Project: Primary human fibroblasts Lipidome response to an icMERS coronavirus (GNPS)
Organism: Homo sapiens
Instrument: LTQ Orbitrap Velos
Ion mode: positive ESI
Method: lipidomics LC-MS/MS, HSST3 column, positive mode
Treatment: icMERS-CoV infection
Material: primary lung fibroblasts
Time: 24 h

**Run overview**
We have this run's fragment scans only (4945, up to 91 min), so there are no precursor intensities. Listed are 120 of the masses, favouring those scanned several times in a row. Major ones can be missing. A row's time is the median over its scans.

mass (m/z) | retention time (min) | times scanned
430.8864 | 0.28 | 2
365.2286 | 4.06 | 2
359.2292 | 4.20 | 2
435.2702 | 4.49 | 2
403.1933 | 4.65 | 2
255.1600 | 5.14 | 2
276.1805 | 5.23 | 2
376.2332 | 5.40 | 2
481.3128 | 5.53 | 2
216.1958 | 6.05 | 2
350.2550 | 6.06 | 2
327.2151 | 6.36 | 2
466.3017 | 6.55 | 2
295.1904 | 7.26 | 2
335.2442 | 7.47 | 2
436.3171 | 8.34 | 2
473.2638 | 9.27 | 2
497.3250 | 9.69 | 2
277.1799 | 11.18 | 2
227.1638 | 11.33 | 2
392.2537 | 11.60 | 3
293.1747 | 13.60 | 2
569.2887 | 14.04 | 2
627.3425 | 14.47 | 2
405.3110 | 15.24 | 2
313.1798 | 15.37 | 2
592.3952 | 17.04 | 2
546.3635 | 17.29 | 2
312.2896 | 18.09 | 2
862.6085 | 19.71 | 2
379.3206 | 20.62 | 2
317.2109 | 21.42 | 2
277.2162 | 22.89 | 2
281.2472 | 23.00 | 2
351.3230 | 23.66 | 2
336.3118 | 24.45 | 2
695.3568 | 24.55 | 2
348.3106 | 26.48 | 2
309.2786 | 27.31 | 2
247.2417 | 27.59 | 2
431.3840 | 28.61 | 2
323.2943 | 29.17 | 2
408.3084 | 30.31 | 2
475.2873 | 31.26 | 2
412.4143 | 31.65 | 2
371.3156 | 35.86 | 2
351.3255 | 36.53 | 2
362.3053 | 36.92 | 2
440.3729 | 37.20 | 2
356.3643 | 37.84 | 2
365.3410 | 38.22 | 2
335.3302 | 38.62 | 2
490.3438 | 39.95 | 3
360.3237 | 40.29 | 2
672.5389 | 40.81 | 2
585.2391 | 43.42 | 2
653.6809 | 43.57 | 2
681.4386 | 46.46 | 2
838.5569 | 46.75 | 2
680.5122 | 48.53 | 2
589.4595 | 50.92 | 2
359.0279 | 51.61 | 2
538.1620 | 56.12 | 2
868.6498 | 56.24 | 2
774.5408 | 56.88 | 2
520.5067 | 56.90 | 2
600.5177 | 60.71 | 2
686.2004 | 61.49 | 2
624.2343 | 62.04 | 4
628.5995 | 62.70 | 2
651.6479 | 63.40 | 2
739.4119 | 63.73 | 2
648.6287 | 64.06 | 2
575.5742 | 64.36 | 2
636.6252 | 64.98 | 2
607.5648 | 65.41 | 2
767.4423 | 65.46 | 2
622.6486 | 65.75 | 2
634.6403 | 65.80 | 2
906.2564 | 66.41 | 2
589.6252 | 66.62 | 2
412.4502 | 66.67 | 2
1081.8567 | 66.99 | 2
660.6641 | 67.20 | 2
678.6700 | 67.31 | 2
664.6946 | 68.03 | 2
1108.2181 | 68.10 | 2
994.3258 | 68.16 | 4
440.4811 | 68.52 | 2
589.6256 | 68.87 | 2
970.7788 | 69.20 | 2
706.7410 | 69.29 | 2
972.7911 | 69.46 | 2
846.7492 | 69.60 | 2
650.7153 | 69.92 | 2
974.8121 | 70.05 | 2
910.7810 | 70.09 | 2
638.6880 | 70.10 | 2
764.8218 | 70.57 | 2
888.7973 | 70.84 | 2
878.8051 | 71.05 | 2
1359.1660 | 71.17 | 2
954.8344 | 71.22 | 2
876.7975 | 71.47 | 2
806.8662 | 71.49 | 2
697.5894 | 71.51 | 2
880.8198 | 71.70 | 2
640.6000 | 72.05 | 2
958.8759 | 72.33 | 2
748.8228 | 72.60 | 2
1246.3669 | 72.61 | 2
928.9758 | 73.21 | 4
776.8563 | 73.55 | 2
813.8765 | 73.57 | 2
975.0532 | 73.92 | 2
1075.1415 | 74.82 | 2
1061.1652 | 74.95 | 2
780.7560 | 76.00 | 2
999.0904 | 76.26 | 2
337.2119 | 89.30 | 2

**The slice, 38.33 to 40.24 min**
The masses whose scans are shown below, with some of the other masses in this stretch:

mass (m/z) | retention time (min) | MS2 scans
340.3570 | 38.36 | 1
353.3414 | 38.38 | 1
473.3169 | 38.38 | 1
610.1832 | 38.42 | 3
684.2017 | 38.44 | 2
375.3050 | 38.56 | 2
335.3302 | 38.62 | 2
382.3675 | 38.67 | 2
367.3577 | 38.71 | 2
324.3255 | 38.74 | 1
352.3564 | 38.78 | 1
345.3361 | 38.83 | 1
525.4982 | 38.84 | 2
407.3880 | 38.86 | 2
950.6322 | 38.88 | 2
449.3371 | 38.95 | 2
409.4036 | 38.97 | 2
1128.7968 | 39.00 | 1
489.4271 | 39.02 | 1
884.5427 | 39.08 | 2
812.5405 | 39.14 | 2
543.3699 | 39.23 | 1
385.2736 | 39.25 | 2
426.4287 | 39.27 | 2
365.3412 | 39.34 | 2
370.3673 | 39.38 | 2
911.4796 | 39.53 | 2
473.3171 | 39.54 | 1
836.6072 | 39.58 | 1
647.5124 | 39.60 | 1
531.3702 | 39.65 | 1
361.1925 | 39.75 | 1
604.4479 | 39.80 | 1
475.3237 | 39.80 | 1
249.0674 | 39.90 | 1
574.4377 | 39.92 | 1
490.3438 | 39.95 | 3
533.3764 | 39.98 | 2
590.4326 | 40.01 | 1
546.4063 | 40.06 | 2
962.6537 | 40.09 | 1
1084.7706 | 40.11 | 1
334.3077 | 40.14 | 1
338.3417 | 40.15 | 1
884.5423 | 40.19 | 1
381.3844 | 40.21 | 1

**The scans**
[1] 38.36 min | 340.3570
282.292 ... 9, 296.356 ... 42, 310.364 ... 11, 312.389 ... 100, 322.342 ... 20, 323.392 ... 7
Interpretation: Ion formula C22H46NO+; adduct and structure open. A better scan would help confirm this.

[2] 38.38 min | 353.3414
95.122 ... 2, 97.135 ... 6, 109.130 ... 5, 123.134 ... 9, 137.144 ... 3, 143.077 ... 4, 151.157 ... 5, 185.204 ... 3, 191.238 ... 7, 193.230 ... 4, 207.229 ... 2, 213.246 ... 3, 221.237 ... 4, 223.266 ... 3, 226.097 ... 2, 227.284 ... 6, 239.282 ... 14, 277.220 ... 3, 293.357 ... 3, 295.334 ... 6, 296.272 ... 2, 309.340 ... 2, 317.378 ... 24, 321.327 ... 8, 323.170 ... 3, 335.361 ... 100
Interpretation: Ion formula C23H45O2+; adduct and structure open. A better scan would help confirm this. Some main peaks are unassigned, so the spectrum may be mixed.

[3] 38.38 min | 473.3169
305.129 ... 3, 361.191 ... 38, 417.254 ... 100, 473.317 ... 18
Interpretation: Likely formula C29H45O3P ([M+H]+, ion C29H46O3P+). Confidence 0.70. Likely class: Benzene and substituted derivatives.
Peaks:
  361.191 C21H30O3P+
  417.254 C25H38O3P+ (C4H8 lost)
  473.317 C29H46O3P+ (precursor)

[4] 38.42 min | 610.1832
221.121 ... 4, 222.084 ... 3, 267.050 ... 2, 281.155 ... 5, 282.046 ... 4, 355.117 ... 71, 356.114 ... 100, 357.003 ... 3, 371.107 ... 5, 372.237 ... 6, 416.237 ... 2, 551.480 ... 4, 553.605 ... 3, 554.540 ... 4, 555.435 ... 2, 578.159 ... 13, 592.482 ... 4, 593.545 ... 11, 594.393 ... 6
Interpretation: Likely siloxane background ion. A better scan would help confirm this. Confidence 0.93.

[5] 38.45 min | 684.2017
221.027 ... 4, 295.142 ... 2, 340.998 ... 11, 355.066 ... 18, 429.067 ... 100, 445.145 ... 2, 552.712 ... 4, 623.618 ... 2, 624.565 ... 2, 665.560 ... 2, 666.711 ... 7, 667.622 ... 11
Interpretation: Likely siloxane background ion. A better scan would help confirm this. Confidence 0.93.

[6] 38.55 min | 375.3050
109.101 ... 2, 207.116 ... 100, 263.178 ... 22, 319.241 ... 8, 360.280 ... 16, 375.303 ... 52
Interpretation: Best ion formula, uncertain: C28H39+. Confidence 0.75.
Peaks:
  207.116 C16H15+
  263.178 C20H23+
  319.241 C24H31+ (C4H8 lost)
  375.303 C28H39+ (precursor)

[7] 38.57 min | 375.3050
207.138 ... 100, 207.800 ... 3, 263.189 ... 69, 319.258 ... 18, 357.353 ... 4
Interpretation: Best ion formula, uncertain: C28H39+. A better scan would help confirm this. Some main peaks are unassigned, so the spectrum may be mixed.

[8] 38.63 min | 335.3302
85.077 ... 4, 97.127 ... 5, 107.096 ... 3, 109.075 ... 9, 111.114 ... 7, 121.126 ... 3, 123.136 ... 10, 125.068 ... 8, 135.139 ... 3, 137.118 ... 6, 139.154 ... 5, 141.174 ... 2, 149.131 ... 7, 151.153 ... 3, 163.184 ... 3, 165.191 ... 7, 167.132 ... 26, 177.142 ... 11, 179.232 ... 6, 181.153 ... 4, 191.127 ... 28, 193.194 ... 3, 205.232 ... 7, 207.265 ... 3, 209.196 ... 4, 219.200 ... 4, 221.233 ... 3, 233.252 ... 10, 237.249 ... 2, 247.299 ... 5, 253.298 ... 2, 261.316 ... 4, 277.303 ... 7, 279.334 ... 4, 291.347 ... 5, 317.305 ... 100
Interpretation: Ion formula C23H43O+; adduct and structure open. A better scan would help confirm this. Some main peaks are unassigned, so the spectrum may be mixed.

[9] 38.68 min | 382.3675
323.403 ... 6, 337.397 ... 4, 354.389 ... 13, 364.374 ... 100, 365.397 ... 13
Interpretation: Best ion formula, uncertain: C24H48NO2+. A better scan would help confirm this. Some main peaks are unassigned, so the spectrum may be mixed.

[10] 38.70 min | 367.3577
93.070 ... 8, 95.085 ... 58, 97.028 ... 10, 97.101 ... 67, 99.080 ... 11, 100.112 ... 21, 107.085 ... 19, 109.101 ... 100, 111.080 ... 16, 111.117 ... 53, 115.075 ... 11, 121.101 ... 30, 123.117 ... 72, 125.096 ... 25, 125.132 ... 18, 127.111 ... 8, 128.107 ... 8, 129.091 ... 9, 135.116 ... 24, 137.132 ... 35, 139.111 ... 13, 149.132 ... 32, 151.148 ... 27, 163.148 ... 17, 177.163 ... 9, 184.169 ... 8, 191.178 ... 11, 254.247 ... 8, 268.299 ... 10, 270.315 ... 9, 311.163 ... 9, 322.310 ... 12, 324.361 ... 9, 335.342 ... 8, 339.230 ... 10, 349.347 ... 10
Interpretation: Likely formula C24H46O2 ([M+H]+, ion C24H47O2+). Confidence 0.83.
Peaks:
  93.070 C7H9+
  95.085 C7H11+
  97.101 C7H13+
  99.080 C6H11O+
  107.085 C8H11+
  109.101 C8H13+
  111.080 C7H11O+
  111.117 C8H15+
  115.075 C6H11O2+
  121.101 C9H13+
  123.117 C9H15+
  125.096 C8H13O+
  125.132 C9H17+
  127.111 C8H15O+
  129.091 C7H13O2+
  135.116 C10H15+
  137.132 C10H17+
  139.111 C9H15O+
  149.132 C11H17+
  151.148 C11H19+
  163.148 C12H19+
  177.163 C13H21+
  191.178 C14H23+
  349.347 C24H45O+ (H2O lost)

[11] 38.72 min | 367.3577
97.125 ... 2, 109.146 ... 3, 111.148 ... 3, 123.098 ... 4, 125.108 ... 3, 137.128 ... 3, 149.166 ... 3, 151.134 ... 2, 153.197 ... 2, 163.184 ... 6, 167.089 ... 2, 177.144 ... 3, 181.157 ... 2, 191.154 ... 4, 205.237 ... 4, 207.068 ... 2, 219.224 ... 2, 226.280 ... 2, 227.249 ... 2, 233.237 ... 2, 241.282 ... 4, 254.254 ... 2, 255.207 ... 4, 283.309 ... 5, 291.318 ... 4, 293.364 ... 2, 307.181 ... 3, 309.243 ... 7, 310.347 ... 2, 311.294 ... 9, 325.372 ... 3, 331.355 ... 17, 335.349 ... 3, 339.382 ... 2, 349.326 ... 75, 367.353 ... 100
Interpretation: Ion formula C24H47O2+; adduct and structure open. A better scan would help confirm this.

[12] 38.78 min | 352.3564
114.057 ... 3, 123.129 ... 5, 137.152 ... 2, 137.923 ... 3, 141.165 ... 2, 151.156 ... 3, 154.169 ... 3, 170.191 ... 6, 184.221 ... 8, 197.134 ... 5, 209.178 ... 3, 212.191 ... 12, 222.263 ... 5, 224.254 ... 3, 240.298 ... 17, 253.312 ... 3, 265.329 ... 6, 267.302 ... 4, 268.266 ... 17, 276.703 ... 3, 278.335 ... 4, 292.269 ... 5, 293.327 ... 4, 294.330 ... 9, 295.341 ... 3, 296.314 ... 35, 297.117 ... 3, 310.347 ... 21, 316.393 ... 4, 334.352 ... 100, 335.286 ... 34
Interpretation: Neutral losses: C2H2O to 310.347. Fragments with one fitting formula: 170.191 C11H24N+.

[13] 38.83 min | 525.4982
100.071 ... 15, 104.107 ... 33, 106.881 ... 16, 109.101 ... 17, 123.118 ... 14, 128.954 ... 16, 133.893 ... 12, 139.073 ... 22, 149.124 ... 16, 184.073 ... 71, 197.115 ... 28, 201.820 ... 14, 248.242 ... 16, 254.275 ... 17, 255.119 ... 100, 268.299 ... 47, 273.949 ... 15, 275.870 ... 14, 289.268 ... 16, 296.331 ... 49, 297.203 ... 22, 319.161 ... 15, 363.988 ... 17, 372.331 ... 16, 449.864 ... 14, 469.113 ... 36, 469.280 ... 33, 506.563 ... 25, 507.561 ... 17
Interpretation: Fragments with one fitting formula: 109.101 C8H13+, 104.107 C5H14NO+. Commonly read as 104.107 (choline), though other structures fit.

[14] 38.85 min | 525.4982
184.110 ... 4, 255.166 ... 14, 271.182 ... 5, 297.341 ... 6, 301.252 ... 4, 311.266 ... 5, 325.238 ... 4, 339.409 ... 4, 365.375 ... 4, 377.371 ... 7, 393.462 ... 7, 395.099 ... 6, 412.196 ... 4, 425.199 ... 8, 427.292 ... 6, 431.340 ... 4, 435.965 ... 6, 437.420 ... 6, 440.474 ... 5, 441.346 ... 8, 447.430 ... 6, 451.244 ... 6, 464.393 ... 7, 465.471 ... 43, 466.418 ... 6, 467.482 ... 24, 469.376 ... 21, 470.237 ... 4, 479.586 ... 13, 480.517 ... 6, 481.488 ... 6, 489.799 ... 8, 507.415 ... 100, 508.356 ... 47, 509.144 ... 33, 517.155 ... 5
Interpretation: Best ion formula, uncertain: C32H65N2O3+. A better scan would help confirm this.

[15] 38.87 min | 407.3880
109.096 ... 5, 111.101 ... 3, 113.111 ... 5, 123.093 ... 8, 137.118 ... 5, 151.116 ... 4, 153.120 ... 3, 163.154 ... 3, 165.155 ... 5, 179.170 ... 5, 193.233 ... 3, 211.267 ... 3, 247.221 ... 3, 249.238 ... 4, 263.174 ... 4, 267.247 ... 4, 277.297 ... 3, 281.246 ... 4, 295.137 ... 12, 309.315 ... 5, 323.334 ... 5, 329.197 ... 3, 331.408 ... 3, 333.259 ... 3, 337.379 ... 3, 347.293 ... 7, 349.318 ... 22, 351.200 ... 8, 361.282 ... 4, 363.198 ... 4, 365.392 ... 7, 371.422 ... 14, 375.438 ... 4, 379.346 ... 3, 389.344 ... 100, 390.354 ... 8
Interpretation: Ion formula C27H51O2+; adduct and structure open. A better scan would help confirm this. Some main peaks are unassigned, so the spectrum may be mixed.

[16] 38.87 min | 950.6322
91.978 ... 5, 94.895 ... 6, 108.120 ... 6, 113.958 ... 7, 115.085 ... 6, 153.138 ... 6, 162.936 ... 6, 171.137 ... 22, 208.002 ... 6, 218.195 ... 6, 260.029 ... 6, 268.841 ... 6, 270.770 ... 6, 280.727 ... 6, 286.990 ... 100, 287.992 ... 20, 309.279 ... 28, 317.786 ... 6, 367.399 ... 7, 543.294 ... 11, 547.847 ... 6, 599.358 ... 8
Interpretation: Fragments with one fitting formula: 153.138 C9H17N2+, 115.085 C5H11N2O+.

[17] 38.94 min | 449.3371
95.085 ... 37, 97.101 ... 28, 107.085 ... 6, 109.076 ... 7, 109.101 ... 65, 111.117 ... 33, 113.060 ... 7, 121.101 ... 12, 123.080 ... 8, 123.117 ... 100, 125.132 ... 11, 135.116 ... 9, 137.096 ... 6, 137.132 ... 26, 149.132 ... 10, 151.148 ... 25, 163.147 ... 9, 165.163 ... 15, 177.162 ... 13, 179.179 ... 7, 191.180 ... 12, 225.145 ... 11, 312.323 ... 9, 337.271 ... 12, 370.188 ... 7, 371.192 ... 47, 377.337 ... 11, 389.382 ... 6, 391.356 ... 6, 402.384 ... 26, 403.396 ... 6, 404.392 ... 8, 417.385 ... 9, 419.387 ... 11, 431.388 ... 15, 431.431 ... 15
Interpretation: Fragments with one fitting formula: 165.163 C12H21+, 151.148 C11H19+, 137.132 C10H17+, 125.132 C9H17+, 123.117 C9H15+, 121.101 C9H13+, 111.117 C8H15+, 109.101 C8H13+, 109.076 C6H9N2+, 97.101 C7H13+, 95.085 C7H11+.

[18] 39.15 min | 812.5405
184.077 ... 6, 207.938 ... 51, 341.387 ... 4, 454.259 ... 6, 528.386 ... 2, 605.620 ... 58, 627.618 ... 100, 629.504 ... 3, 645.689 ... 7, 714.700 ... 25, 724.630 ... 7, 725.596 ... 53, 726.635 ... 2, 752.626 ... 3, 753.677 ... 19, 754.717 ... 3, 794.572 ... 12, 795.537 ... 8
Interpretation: Best ion formula, uncertain: C44H79NO10P+. Some main peaks are unassigned, so the spectrum may be mixed.

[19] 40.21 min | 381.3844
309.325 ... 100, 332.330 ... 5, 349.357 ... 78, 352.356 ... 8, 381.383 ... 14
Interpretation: Neutral losses: CH4O to 349.357. Ranked ion formulas (unconfirmed): C24H49N2O+, score 0.28.

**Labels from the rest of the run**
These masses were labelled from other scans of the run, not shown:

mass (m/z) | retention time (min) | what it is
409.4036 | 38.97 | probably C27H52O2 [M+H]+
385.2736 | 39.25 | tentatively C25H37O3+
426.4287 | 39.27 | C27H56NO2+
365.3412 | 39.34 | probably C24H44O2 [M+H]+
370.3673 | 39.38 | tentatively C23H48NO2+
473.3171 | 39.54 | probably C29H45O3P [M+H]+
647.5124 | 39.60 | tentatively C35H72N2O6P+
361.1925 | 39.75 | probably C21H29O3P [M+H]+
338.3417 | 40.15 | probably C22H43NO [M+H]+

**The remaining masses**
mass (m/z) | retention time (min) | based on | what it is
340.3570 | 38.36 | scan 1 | probably C22H46NO+
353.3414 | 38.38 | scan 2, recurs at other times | probably C23H45O2+ (the spectrum may be mixed) (perhaps background, or a peak's tail)
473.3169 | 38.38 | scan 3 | probably C29H45O3P [M+H]+
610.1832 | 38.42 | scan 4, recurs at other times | probably a siloxane background ion (perhaps background, or a peak's tail)
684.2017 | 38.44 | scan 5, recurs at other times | probably a siloxane background ion (perhaps background, or a peak's tail)
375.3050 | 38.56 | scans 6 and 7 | tentatively C28H39+
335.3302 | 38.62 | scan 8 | probably C23H43O+ (the spectrum may be mixed)
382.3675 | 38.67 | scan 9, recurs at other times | tentatively C24H48NO2+ (the spectrum may be mixed) (perhaps background, or a peak's tail)
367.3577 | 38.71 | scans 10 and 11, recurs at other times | probably C24H46O2 [M+H]+ (perhaps background, or a peak's tail)
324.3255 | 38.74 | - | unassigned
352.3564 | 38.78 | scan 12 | unassigned
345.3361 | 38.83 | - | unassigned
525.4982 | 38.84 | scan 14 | tentatively C32H65N2O3+
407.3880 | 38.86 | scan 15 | probably C27H51O2+ (the spectrum may be mixed)
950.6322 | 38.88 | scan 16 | unassigned
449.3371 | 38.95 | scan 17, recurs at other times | unassigned (perhaps background, or a peak's tail)
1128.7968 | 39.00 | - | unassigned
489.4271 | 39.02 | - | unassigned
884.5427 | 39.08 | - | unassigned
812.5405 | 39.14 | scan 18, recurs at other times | tentatively C44H79NO10P+ (the spectrum may be mixed) (perhaps background, or a peak's tail)
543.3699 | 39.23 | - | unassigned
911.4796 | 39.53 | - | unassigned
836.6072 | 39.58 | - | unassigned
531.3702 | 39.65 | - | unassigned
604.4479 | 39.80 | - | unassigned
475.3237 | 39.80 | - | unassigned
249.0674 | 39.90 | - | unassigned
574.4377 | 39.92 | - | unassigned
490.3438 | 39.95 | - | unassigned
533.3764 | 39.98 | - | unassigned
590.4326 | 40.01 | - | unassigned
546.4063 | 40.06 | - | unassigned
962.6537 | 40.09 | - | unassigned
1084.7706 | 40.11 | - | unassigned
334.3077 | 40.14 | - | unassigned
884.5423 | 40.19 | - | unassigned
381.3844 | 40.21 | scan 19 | unassigned